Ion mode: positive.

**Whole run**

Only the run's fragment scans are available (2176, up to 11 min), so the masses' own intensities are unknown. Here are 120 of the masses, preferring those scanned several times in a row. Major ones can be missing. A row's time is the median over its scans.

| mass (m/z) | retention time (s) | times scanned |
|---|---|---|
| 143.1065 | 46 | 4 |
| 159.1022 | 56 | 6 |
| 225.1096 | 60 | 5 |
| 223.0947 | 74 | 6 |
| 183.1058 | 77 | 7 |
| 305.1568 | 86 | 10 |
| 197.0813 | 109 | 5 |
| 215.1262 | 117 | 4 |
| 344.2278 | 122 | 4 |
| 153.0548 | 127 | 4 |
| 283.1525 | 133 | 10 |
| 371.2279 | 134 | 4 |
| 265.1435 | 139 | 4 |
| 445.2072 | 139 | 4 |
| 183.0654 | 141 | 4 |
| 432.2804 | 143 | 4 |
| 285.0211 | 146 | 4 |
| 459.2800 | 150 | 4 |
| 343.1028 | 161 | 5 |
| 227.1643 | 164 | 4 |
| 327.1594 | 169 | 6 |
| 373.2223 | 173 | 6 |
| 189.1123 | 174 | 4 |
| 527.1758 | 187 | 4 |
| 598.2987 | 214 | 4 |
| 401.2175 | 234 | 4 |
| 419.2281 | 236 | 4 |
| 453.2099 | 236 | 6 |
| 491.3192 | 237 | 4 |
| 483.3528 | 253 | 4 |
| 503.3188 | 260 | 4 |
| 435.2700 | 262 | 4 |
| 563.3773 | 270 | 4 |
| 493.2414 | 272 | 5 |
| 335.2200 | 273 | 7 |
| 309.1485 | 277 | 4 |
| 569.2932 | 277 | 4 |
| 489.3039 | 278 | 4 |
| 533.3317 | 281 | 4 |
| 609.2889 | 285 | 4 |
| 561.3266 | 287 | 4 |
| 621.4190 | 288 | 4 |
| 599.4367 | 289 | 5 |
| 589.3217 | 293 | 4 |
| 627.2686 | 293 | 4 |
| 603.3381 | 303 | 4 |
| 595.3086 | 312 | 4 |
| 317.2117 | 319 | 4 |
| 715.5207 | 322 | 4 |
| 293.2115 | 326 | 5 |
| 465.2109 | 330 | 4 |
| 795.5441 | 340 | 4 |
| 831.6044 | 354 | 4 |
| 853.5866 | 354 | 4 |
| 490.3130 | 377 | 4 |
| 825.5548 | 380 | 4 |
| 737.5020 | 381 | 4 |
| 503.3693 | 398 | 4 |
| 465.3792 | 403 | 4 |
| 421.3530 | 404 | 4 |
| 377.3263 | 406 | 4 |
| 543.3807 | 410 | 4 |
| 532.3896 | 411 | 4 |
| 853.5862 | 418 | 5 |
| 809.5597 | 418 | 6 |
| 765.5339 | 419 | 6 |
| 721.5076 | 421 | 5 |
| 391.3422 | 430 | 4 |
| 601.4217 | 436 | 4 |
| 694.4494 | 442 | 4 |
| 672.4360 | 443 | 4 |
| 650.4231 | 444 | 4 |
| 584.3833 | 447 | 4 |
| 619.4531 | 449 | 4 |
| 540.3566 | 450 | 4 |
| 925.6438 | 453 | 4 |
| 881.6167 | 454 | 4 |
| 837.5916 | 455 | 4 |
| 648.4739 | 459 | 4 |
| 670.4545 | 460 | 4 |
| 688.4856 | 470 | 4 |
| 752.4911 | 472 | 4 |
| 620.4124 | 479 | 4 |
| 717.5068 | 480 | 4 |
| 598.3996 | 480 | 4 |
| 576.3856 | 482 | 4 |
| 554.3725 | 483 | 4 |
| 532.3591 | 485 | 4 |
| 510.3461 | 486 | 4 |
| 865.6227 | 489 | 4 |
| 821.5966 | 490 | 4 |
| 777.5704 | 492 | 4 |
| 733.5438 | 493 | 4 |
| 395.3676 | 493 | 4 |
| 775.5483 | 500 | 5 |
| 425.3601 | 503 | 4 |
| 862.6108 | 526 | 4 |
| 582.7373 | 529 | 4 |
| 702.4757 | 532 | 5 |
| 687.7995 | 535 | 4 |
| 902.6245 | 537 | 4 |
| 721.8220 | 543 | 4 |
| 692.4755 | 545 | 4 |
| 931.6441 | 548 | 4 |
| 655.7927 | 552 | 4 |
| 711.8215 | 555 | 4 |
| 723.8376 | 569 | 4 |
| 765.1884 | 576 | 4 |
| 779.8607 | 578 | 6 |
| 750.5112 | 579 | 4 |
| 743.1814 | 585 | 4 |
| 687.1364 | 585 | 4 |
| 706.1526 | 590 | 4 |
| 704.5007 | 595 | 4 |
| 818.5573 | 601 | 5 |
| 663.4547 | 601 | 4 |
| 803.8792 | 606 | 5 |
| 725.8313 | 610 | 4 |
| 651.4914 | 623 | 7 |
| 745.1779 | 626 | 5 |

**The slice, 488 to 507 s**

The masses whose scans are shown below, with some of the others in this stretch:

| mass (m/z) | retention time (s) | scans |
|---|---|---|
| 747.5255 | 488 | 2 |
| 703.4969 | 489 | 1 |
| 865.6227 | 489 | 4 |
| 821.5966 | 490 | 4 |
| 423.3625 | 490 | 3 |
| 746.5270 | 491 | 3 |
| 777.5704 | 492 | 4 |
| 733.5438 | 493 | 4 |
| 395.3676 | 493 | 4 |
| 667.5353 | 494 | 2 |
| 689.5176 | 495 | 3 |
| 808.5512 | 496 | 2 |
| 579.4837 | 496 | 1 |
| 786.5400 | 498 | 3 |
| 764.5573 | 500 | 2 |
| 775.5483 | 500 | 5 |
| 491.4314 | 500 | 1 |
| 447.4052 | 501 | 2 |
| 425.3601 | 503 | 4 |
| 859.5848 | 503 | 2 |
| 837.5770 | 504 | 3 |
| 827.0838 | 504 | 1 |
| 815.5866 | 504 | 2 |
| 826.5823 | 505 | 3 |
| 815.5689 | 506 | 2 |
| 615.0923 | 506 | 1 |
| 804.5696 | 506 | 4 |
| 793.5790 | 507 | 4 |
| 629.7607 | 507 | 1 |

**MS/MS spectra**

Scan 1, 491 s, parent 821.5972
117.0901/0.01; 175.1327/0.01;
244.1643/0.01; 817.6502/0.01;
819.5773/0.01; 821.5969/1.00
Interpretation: Best ion formula, uncertain: C42H86NaO13+. Another ion of the same compound would help confirm this.

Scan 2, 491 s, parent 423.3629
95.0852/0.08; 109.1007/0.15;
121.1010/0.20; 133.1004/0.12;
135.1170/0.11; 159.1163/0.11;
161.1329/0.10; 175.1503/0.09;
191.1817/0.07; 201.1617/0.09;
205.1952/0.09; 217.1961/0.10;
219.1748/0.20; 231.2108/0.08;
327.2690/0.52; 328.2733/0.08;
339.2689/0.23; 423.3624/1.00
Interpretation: Likely formula C30H46O ([M+H]+, ion C30H47O+).

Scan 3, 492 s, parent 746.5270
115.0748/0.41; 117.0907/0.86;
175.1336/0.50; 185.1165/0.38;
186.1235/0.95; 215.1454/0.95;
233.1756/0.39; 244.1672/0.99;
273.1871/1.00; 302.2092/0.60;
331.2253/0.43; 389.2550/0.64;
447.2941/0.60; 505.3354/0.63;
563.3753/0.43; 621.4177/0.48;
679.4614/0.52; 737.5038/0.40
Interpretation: Not annotated.

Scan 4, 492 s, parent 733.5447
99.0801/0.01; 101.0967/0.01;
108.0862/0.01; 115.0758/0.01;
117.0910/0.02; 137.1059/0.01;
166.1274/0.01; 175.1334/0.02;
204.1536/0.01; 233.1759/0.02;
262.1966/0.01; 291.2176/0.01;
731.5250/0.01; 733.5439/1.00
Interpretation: Likely formula C38H78O11 ([M+Na]+, ion C38H78NaO11+). Likely class: Organooxygen compounds. Another ion of the same compound would help confirm this.

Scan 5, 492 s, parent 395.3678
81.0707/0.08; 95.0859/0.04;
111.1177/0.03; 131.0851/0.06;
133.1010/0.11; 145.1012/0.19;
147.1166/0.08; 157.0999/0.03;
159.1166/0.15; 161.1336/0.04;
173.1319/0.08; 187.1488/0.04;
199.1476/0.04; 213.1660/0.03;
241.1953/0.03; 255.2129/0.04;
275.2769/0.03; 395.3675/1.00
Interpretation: Best ion formula, uncertain: C29H47+.
Candidates, with the chance of each: Ikshusterol, CCC(CCC(C)C1CCC2C3C(O)C=C4CC(O)CCC4(C)C3CCC12C)C(C)C as [M+H-2H2O]+: 0.19 | Stigmast-4-ene-3,6-diol, CCC(CCC(C)C1CCC2C3CC(O)C4=CC(O)CCC4(C)C3CCC12C)C(C)C as [M+H-2H2O]+: 0.04 | CCC(CCC(C)C1CCC2C3C=CC4=CC=CCC4(C)C3CCC12C)C(C)C as [M+H]+: 0.04 | other: 0.73

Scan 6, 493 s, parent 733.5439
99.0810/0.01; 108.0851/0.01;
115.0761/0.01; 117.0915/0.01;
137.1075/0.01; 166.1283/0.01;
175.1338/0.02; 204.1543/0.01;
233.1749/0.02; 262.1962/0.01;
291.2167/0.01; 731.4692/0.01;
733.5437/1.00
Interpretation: Likely formula C38H78O11 ([M+Na]+, ion C38H78NaO11+). Likely class: Organooxygen compounds. Another ion of the same compound would help confirm this.

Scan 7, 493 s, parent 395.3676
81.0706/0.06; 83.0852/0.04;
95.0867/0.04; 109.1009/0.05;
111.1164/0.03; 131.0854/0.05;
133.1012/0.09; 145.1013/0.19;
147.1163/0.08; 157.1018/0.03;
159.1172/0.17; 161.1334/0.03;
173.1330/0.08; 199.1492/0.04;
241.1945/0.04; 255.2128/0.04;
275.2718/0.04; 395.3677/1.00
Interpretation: Best ion formula, uncertain: C29H47+. Likely class: Steroids and steroid derivatives.
Candidates, with the chance of each: Ikshusterol, CCC(CCC(C)C1CCC2C3C(O)C=C4CC(O)CCC4(C)C3CCC12C)C(C)C as [M+H-2H2O]+: 0.19 | Stigmast-4-ene-3,6-diol, CCC(CCC(C)C1CCC2C3CC(O)C4=CC(O)CCC4(C)C3CCC12C)C(C)C as [M+H-2H2O]+: 0.04 | CCC(CCC(C)C1CCC2C3C=CC4=CC=CCC4(C)C3CCC12C)C(C)C as [M+H]+: 0.04 | other: 0.73

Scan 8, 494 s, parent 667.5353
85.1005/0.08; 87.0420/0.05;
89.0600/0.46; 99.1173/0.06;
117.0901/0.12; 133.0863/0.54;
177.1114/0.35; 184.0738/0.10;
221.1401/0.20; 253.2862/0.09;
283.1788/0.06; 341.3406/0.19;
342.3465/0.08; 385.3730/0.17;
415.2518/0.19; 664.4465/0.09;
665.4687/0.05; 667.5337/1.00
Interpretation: Tentatively CCCCCCCCCCCCCCCCCCOCCOCCOCCOCCOCCOCCOCCOCCOCCO or a related isomer (C36H74O10, [M+H]+).
Candidates for C36H74O10 [M+H]+, with the chance of each: CCCCCCCCCCCCCCCCCCOCCOCCOCCOCCOCCOCCOCCOCCOCCO: 0.40 | other: 0.60

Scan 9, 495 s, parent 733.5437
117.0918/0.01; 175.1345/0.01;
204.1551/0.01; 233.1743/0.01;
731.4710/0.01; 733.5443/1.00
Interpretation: Best ion formula, uncertain: C38H78NaO11+. Another ion of the same compound would help confirm this.

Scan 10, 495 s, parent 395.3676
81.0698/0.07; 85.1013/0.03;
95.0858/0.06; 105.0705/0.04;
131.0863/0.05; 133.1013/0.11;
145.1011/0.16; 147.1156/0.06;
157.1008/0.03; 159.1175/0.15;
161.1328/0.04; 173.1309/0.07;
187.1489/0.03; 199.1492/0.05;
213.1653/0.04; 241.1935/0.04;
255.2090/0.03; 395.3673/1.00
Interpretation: Best ion formula, uncertain: C29H47+. Likely class: Steroids and steroid derivatives.
Candidates, with the chance of each: Ikshusterol, CCC(CCC(C)C1CCC2C3C(O)C=C4CC(O)CCC4(C)C3CCC12C)C(C)C as [M+H-2H2O]+: 0.19 | Stigmast-4-ene-3,6-diol, CCC(CCC(C)C1CCC2C3CC(O)C4=CC(O)CCC4(C)C3CCC12C)C(C)C as [M+H-2H2O]+: 0.04 | CCC(CCC(C)C1CCC2C3C=CC4=CC=CCC4(C)C3CCC12C)C(C)C as [M+H]+: 0.04 | other: 0.73

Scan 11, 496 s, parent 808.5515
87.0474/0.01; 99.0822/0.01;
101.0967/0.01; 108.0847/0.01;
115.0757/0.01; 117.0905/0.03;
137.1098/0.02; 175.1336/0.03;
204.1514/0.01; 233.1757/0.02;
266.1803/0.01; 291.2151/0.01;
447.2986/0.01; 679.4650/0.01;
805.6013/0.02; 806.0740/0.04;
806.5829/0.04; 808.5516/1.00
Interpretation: Low-mass fragments fit 115.0757 C6H11O2+, 101.0967 C6H13O+.

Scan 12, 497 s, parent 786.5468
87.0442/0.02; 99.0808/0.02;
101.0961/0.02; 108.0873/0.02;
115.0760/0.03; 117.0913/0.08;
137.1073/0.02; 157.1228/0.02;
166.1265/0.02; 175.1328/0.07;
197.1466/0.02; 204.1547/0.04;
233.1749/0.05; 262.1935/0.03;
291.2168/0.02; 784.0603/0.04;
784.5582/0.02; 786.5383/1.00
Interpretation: Low-mass fragments fit 137.1073 C8H13N2+, 117.0913 C6H13O2+, 115.0760 C6H11O2+, 101.0961 C6H13O+, 99.0808 C6H11O+.

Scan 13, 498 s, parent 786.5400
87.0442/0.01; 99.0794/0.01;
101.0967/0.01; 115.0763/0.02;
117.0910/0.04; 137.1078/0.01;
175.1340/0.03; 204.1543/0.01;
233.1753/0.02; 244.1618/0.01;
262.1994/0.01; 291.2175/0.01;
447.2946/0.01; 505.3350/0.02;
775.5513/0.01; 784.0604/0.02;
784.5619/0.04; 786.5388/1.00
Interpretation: Low-mass fragments fit 137.1078 C8H13N2+, 117.0910 C6H13O2+, 101.0967 C6H13O+, 87.0442 C4H7O2+.

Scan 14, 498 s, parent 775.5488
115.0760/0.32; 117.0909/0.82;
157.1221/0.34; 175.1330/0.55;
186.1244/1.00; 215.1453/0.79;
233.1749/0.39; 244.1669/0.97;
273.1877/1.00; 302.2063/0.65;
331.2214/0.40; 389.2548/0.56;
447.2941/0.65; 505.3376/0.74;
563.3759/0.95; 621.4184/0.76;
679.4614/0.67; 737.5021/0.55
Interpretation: Low-mass fragments fit 115.0760 C6H11O2+.

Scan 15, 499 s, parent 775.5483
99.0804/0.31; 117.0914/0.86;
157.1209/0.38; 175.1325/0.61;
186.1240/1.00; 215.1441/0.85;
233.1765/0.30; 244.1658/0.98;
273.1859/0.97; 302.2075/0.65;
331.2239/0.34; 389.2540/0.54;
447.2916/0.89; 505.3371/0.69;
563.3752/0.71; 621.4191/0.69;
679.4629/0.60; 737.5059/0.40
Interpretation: Low-mass fragments fit 117.0914 C6H13O2+, 99.0804 C6H11O+.

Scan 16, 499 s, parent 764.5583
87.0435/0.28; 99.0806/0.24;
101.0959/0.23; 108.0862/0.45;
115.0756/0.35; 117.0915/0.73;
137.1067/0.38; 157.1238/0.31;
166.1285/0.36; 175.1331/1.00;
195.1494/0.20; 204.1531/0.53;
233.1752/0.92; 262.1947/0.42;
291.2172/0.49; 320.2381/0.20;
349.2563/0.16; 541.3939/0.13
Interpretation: Best ion formula, uncertain: C44H79NO7P+. A better scan would help confirm this.

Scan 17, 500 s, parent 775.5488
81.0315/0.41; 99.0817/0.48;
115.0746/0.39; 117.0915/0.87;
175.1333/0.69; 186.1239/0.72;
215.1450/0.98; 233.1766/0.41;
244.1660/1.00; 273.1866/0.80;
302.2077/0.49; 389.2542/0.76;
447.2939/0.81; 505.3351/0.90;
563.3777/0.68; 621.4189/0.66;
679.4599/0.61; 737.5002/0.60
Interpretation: Low-mass fragments fit 117.0915 C6H13O2+.

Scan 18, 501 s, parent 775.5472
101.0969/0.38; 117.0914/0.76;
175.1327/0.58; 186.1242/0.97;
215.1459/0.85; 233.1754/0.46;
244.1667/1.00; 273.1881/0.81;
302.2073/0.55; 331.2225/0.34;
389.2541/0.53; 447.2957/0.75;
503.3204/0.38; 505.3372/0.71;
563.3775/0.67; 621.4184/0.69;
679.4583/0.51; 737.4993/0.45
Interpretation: Low-mass fragments fit 117.0914 C6H13O2+, 101.0969 C6H13O+.

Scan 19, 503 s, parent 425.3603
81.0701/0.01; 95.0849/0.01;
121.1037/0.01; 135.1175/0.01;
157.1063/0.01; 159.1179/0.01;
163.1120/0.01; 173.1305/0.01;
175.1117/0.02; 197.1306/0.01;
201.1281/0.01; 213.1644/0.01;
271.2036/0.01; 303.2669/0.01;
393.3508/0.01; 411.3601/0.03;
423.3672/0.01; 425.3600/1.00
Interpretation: Ion formula C24H50NaO4+; adduct and structure open. Another ion of the same compound would help confirm this.

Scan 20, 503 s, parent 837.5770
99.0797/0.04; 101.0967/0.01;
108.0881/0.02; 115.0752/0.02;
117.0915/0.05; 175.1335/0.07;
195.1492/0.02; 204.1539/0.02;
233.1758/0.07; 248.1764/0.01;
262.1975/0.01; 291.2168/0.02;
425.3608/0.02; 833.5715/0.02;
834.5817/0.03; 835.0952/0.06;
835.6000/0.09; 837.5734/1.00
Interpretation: Low-mass fragments fit 117.0915 C6H13O2+, 101.0967 C6H13O+.

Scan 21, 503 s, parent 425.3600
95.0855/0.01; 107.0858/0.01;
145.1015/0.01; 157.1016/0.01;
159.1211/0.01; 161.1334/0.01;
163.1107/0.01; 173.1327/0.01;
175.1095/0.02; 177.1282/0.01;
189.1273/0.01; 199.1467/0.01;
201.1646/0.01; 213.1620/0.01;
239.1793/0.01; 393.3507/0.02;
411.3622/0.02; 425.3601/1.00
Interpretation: Ion formula C24H50NaO4+; adduct and structure open. Another ion of the same compound would help confirm this.

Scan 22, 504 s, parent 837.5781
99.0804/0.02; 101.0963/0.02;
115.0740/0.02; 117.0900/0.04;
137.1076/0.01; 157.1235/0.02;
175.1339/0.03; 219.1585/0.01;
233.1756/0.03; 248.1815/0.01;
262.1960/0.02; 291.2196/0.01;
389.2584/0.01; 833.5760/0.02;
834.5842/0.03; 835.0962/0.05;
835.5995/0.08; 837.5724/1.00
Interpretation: Low-mass fragments fit 137.1076 C8H13N2+, 101.0963 C6H13O+, 99.0804 C6H11O+.

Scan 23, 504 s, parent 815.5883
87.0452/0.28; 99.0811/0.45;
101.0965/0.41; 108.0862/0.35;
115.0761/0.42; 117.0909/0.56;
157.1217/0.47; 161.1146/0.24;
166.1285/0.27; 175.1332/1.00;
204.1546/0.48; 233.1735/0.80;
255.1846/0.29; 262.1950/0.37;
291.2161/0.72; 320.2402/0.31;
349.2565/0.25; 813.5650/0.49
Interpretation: Low-mass fragments fit 115.0761 C6H11O2+, 101.0965 C6H13O+, 99.0811 C6H11O+.

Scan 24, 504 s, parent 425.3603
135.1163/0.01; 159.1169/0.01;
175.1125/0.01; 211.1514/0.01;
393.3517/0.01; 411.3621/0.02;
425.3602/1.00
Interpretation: Ion formula C24H50NaO4+; adduct and structure open. Another ion of the same compound would help confirm this.

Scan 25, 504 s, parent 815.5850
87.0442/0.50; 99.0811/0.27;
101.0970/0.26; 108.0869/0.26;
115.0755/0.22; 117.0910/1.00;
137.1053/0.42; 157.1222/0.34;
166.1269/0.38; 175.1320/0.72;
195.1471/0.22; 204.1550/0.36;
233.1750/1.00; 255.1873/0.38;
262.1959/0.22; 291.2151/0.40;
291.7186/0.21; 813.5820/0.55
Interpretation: Low-mass fragments fit 117.0910 C6H13O2+, 115.0755 C6H11O2+, 99.0811 C6H11O+, 87.0442 C4H7O2+.

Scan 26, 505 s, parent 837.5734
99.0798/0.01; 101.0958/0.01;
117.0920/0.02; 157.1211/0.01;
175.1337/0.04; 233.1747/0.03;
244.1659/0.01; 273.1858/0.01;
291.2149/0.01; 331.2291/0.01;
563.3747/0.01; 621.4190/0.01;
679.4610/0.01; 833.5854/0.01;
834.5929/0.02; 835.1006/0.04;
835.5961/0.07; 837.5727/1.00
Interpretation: No annotation.

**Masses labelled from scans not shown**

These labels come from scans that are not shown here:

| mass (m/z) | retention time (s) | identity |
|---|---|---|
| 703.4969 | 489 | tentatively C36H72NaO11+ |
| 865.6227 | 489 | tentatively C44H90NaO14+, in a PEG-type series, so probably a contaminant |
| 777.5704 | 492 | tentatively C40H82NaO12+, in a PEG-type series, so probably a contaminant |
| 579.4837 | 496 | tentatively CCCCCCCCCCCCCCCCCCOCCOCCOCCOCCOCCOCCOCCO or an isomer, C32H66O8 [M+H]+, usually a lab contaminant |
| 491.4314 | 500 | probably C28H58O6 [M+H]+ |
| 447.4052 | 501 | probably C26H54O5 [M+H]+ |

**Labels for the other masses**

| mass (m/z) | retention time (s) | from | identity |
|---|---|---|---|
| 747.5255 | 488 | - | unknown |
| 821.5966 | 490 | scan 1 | tentatively C42H86NaO13+, in a PEG-type series, so probably a contaminant |
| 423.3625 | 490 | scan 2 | probably C30H46O [M+H]+ |
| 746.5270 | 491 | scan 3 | unknown |
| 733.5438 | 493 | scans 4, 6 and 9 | probably C38H78O11 [M+Na]+, in a PEG-type series, so probably a contaminant |
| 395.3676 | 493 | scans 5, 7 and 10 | tentatively C29H47+ |
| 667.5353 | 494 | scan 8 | tentatively CCCCCCCCCCCCCCCCCCOCCOCCOCCOCCOCCOCCOCCOCCOCCO or an isomer, C36H74O10 [M+H]+, usually a lab contaminant |
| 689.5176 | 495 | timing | probably [M+Na]+ of the molecule that gives 667.5353 (C36H74O10), usually a lab contaminant |
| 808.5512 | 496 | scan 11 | unknown |
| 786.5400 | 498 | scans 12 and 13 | unknown |
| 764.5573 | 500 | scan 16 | tentatively C44H79NO7P+ |
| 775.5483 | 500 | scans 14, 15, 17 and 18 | unknown |
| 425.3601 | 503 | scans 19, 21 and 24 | probably C24H50NaO4+ |
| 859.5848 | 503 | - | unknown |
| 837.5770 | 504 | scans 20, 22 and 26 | unknown |
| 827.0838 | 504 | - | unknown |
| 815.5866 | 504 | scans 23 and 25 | unknown |
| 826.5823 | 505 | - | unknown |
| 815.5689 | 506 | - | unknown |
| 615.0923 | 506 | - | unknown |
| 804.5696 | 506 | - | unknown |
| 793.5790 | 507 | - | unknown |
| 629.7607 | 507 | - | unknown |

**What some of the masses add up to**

- At 494 s, 2 masses probably come from one molecule, tentatively CCCCCCCCCCCCCCCCCCOCCOCCOCCOCCOCCOCCOCCOCCOCCO or an isomer (C36H74O10), usually a lab contaminant: 667.5353 [M+H]+ and 689.5176 [M+Na]+.